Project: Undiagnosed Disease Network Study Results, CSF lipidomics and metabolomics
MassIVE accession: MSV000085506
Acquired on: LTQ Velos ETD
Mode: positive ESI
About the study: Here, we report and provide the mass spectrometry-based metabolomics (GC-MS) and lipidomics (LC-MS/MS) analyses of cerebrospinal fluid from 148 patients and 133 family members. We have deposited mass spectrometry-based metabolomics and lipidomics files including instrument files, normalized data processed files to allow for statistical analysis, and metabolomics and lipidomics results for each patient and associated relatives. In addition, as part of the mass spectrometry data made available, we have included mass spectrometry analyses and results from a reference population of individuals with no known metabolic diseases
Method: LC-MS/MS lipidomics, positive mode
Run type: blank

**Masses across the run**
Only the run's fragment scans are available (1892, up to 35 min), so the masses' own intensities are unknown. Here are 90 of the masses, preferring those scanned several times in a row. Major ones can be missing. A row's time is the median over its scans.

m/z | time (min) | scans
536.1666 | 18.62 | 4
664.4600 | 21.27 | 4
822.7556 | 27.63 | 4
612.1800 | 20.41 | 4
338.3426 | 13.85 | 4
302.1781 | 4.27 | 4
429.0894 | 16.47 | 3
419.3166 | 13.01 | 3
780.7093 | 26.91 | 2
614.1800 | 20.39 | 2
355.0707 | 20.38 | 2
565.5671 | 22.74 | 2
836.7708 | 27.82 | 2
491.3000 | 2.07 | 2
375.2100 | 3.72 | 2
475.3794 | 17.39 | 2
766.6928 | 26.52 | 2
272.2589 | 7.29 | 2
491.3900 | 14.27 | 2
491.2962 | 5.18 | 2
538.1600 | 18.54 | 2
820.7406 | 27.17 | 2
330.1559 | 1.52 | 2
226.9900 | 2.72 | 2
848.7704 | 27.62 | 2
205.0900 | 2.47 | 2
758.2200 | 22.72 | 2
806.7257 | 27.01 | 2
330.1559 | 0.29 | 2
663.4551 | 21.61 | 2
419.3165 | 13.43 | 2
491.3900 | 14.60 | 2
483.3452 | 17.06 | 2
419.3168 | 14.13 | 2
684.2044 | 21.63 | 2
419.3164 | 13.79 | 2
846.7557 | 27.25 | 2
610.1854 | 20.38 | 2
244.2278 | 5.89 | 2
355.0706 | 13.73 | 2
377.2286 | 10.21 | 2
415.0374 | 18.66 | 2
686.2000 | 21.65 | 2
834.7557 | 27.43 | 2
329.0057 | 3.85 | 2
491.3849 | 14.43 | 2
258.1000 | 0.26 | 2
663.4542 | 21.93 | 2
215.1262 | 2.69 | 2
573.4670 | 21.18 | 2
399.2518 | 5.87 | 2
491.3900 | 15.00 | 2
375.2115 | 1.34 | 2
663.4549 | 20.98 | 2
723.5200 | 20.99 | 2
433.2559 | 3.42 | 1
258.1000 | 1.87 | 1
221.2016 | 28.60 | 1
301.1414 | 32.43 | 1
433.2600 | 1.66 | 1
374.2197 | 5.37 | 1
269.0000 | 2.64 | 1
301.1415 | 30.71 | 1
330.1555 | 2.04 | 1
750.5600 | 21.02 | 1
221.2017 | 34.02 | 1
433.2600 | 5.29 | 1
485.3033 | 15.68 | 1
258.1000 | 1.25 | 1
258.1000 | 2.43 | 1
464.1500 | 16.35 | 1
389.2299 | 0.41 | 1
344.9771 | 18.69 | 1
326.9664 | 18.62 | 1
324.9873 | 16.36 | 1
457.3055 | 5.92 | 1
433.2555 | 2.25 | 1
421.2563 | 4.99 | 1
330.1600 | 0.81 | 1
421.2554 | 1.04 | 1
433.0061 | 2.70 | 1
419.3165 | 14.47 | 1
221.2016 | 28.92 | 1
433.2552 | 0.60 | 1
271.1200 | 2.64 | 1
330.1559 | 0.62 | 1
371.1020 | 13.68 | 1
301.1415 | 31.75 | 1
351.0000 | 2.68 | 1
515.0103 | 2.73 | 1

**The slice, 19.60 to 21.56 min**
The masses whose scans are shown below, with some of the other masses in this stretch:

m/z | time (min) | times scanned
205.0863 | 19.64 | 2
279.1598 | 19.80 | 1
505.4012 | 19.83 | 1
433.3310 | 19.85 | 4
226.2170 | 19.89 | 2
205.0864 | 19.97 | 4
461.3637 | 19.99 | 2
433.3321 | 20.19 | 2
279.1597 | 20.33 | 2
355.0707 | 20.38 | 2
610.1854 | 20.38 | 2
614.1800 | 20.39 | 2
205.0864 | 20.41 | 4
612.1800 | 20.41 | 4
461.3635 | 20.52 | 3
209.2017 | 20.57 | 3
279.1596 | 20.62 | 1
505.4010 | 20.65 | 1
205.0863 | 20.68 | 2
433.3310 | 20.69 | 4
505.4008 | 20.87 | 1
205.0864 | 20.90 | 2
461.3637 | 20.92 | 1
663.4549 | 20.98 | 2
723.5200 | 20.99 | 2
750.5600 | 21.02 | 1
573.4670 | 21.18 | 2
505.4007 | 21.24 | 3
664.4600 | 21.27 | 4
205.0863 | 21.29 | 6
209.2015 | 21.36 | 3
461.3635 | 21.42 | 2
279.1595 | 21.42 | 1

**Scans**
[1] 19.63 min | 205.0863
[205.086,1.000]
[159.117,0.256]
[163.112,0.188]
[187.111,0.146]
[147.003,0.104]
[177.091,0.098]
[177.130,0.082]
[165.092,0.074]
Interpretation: Tentative composition C12H13O3+. A better scan would help confirm this.

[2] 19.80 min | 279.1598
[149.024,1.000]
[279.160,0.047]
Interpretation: Ion C16H23O4+, likely [M+H]+ of C16H22O4; structure open. Estimated probability 0.93. Likely class: Benzene and substituted derivatives.
Candidates for C16H22O4 [M+H]+, with the chance of each: 29% Diisobutyl phthalate, CC(C)COC(=O)c1ccccc1C(=O)OCC(C)C; 6% Octyl hydrogen phthalate, CCCCCCCCOC(=O)c1ccccc1C(=O)O; 5% Dibutyl phthalate, CCCCOC(=O)c1ccccc1C(=O)OCCCC; 60% not listed
Peak assignments: 279.160: C16H23O4+ precursor; 149.024: C8H5O3+

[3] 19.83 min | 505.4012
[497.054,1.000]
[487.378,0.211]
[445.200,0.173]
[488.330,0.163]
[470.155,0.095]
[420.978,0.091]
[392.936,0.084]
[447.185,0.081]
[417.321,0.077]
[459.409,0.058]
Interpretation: Tentative composition C30H53N2O4+. A better scan would help confirm this. Much of the strong signal is not assigned to this ion.

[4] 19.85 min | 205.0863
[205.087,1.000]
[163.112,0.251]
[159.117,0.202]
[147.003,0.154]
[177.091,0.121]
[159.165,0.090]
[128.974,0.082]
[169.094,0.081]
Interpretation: Tentative composition C12H13O3+. A better scan would help confirm this.

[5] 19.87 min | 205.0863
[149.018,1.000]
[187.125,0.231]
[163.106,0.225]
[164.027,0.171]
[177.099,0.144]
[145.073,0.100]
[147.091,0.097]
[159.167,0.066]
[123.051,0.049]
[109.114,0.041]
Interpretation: Tentative composition C12H13O3+. A better scan would help confirm this. Much of the strong signal is not assigned to this ion.

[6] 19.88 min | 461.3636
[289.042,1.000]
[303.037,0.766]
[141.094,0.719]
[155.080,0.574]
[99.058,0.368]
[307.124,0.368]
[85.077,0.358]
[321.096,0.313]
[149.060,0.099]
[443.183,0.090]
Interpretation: Tentative composition C29H49O4+. A better scan would help confirm this. Much of the strong signal is not assigned to this ion.

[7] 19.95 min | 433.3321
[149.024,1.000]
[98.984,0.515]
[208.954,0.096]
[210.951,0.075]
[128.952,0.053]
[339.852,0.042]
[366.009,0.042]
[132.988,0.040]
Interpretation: Tentative composition C27H45O4+. Estimated probability 0.58.
Candidates for C27H44O4 [M+H]+, with the chance of each: 16% 2-O-decyl 1-O-nonyl benzene-1,2-dicarboxylate, CCCCCCCCCCOC(=O)c1ccccc1C(=O)OCCCCCCCCC; 84% not listed
Peak assignments: 149.024: C8H5O3+

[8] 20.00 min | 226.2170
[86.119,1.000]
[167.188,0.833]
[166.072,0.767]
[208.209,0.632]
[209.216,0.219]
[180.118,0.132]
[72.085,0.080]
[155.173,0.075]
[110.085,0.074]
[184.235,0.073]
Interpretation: Tentative composition C14H28NO+. Much of the strong signal is not assigned to this ion.

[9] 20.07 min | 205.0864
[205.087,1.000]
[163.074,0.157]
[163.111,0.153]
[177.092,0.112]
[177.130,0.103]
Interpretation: Tentative composition C12H13O3+. A better scan would help confirm this.

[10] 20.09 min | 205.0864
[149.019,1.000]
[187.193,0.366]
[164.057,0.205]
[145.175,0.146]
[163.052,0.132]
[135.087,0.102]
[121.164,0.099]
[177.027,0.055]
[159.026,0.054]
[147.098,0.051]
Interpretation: Ion formula C12H13O3+; adduct and structure open. A better scan would help confirm this. Much of the strong signal is not assigned to this ion.

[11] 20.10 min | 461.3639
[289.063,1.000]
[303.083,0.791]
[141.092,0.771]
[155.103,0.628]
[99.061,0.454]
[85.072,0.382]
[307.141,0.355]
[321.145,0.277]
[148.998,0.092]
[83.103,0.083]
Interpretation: Tentative composition C29H49O4+. A better scan would help confirm this. Much of the strong signal is not assigned to this ion.

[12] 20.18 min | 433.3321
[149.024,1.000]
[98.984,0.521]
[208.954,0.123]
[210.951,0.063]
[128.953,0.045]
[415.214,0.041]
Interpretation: Tentative composition C27H45O4+. Estimated probability 0.58.
Candidates for C27H44O4 [M+H]+, with the chance of each: 16% 2-O-decyl 1-O-nonyl benzene-1,2-dicarboxylate, CCCCCCCCCCOC(=O)c1ccccc1C(=O)OCCCCCCCCC; 84% not listed
Peak assignments: 149.024: C8H5O3+

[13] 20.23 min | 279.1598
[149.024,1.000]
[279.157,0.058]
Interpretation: Ion C16H23O4+, likely [M+H]+ of C16H22O4; structure open. Estimated probability 0.85. Likely class: Benzene and substituted derivatives.
Candidates for C16H22O4 [M+H]+, with the chance of each: 28% Octyl hydrogen phthalate, CCCCCCCCOC(=O)c1ccccc1C(=O)O; 6% Diisobutyl phthalate, CC(C)COC(=O)c1ccccc1C(=O)OCC(C)C; 5% Dibutyl phthalate, CCCCOC(=O)c1ccccc1C(=O)OCCCC; 61% not listed
Peak assignments: 279.157: C16H23O4+ precursor; 149.024: C8H5O3+

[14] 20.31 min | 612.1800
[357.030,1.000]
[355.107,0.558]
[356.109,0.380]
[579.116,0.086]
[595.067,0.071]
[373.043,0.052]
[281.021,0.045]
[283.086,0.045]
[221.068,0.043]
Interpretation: Reads as siloxane background ion. A better scan would help confirm this. Estimated probability 0.93.

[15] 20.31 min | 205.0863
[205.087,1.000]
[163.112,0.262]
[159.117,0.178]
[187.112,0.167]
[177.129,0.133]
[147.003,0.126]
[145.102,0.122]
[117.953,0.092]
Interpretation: Tentative composition C12H13O3+. A better scan would help confirm this.

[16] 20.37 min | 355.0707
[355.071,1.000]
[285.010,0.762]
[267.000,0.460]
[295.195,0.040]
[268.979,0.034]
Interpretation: Reads as siloxane background ion. Estimated probability 0.95.

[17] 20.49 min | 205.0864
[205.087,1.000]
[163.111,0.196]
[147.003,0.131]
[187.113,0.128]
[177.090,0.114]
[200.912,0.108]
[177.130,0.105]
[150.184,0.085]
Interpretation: Tentative composition C12H13O3+. A better scan would help confirm this.

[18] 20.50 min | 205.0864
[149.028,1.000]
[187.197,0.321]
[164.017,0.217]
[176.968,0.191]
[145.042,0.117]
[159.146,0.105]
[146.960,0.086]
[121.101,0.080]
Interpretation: Tentative composition C12H13O3+. A better scan would help confirm this. Much of the strong signal is not assigned to this ion.

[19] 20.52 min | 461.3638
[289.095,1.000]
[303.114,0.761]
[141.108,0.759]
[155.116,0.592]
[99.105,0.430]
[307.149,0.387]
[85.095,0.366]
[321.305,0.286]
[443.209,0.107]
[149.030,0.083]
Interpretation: Tentative composition C29H49O4+. A better scan would help confirm this. Much of the strong signal is not assigned to this ion.

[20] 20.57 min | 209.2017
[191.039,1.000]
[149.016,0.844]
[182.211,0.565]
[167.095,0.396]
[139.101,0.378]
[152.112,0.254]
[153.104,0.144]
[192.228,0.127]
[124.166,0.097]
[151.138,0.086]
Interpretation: Unassigned.

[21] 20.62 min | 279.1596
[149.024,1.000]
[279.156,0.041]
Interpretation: Ion C16H23O4+, likely [M+H]+ of C16H22O4; structure open. Estimated probability 0.87.
Peak assignments: 149.024: C8H5O3+

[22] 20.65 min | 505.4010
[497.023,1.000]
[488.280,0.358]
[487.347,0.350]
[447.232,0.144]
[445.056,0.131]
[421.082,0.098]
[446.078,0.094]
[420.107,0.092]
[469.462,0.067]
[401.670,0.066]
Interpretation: Tentative composition C30H53N2O4+. A better scan would help confirm this. Much of the strong signal is not assigned to this ion.

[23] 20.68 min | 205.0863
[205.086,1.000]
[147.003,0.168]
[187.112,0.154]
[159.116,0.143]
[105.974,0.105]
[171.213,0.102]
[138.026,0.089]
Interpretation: Tentative composition C12H13O3+. A better scan would help confirm this.

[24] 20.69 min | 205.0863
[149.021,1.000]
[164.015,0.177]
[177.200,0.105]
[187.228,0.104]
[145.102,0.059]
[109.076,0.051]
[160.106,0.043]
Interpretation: Tentative composition C12H13O3+. A better scan would help confirm this. Much of the strong signal is not assigned to this ion.

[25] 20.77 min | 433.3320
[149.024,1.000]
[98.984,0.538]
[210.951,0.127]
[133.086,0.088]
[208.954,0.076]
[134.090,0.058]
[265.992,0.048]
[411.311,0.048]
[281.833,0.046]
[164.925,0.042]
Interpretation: Tentative composition C27H45O4+. Estimated probability 0.58.
Candidates for C27H44O4 [M+H]+, with the chance of each: 16% 2-O-decyl 1-O-nonyl benzene-1,2-dicarboxylate, CCCCCCCCCCOC(=O)c1ccccc1C(=O)OCCCCCCCCC; 84% not listed
Peak assignments: 149.024: C8H5O3+

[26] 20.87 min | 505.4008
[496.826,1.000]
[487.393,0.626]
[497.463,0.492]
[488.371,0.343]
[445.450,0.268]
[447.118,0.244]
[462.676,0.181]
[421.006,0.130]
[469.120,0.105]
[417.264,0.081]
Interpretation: Tentative composition C30H53N2O4+.

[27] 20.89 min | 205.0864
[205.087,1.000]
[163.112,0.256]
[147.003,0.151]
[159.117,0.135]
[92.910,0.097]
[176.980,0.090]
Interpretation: Tentative composition C12H13O3+. A better scan would help confirm this.

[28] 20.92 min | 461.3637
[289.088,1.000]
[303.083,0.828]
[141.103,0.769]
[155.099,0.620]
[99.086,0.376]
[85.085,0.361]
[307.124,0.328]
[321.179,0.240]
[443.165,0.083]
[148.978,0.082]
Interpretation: Tentative composition C29H49O4+. A better scan would help confirm this. Much of the strong signal is not assigned to this ion.

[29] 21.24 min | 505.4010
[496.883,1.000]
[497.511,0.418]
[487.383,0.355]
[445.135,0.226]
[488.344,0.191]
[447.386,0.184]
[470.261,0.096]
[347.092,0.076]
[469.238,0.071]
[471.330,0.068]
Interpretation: Tentative composition C30H53N2O4+. A better scan would help confirm this.

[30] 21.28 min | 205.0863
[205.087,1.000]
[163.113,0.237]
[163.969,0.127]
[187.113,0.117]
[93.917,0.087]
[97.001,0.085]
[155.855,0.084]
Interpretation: Tentative composition C12H13O3+. A better scan would help confirm this.

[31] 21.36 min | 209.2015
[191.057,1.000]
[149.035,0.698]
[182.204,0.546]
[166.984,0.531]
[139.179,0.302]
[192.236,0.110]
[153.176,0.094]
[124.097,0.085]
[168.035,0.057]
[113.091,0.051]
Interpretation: Ion formula C13H25N2+; adduct and structure open. A better scan would help confirm this. Much of the strong signal is not assigned to this ion.

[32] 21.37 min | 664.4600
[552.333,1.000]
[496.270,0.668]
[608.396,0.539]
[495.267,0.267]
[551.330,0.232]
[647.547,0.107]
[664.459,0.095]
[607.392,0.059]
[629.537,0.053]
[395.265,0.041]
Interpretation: Tentative composition C42H64O4P+. The selected precursor is its M+1 isotope peak.

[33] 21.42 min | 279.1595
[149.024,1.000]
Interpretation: Ion C16H23O4+, likely [M+H]+ of C16H22O4; structure open. Estimated probability 0.96. Likely class: Benzene and substituted derivatives.
Candidates for C16H22O4 [M+H]+, with the chance of each: 21% Octyl hydrogen phthalate, CCCCCCCCOC(=O)c1ccccc1C(=O)O; 6% Diisobutyl phthalate, CC(C)COC(=O)c1ccccc1C(=O)OCC(C)C; 5% Dibutyl phthalate, CCCCOC(=O)c1ccccc1C(=O)OCCCC; 68% not listed
Peak assignments: 149.024: C8H5O3+

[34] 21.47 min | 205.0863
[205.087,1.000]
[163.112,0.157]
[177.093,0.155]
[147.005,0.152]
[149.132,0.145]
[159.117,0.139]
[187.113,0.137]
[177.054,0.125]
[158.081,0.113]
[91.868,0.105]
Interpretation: Ion formula C12H13O3+; adduct and structure open. A better scan would help confirm this.

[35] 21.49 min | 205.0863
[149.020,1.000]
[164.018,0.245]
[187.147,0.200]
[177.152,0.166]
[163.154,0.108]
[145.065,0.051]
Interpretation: Tentative composition C12H13O3+. A better scan would help confirm this. Much of the strong signal is not assigned to this ion.

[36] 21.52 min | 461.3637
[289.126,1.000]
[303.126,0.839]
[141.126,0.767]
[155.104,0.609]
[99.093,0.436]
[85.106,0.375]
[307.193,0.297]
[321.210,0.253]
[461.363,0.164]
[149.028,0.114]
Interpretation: Tentative composition C29H49O4+. A better scan would help confirm this. Much of the strong signal is not assigned to this ion.

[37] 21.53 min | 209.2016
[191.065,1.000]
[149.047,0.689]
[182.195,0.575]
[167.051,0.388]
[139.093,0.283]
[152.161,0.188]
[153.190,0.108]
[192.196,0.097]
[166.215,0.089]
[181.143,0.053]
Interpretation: Ion formula C13H25N2+; adduct and structure open. A better scan would help confirm this. Much of the strong signal is not assigned to this ion.

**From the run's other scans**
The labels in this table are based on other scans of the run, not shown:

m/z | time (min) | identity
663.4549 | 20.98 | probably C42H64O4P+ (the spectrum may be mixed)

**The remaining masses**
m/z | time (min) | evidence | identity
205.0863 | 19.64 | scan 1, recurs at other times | tentatively C12H13O3+ (perhaps background, or a peak's tail)
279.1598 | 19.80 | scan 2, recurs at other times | probably C16H22O4 [M+H]+ (perhaps background, or a peak's tail)
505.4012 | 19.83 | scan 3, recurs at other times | tentatively C30H53N2O4+ (the spectrum may be mixed) (perhaps background, or a peak's tail)
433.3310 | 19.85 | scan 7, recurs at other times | tentatively C27H45O4+ (perhaps background, or a peak's tail)
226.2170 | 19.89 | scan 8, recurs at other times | tentatively C14H28NO+ (the spectrum may be mixed) (perhaps background, or a peak's tail)
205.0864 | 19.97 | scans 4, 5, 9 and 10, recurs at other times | tentatively C12H13O3+ (perhaps background, or a peak's tail)
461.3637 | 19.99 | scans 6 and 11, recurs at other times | tentatively C29H49O4+ (the spectrum may be mixed) (perhaps background, or a peak's tail)
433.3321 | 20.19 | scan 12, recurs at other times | tentatively C27H45O4+ (perhaps background, or a peak's tail)
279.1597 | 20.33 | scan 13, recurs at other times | probably C16H22O4 [M+H]+ (perhaps background, or a peak's tail)
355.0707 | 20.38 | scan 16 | probably a siloxane background ion
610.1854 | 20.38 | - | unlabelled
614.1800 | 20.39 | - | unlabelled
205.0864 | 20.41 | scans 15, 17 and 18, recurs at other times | tentatively C12H13O3+ (perhaps background, or a peak's tail)
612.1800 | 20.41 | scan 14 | probably a siloxane background ion
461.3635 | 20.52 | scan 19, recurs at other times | tentatively C29H49O4+ (the spectrum may be mixed) (perhaps background, or a peak's tail)
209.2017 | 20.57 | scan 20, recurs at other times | unlabelled (perhaps background, or a peak's tail)
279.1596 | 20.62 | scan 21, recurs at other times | probably C16H22O4 [M+H]+ (perhaps background, or a peak's tail)
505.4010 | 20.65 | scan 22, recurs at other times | tentatively C30H53N2O4+ (the spectrum may be mixed) (perhaps background, or a peak's tail)
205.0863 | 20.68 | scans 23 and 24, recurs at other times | tentatively C12H13O3+ (perhaps background, or a peak's tail)
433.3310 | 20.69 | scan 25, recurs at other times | tentatively C27H45O4+ (perhaps background, or a peak's tail)
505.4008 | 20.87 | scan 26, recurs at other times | tentatively C30H53N2O4+ (perhaps background, or a peak's tail)
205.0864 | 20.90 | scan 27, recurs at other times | tentatively C12H13O3+ (perhaps background, or a peak's tail)
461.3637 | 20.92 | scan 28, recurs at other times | tentatively C29H49O4+ (the spectrum may be mixed) (perhaps background, or a peak's tail)
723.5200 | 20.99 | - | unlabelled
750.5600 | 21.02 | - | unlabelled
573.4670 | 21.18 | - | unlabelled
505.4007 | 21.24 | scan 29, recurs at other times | tentatively C30H53N2O4+ (perhaps background, or a peak's tail)
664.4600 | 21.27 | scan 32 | perhaps an isotope peak of C42H64O4P+
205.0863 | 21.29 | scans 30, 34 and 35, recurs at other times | tentatively C12H13O3+ (perhaps background, or a peak's tail)
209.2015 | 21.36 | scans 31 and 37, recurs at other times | probably C13H25N2+ (the spectrum may be mixed) (perhaps background, or a peak's tail)
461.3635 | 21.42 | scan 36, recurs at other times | tentatively C29H49O4+ (the spectrum may be mixed) (perhaps background, or a peak's tail)
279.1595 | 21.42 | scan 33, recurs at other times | probably C16H22O4 [M+H]+ (perhaps background, or a peak's tail)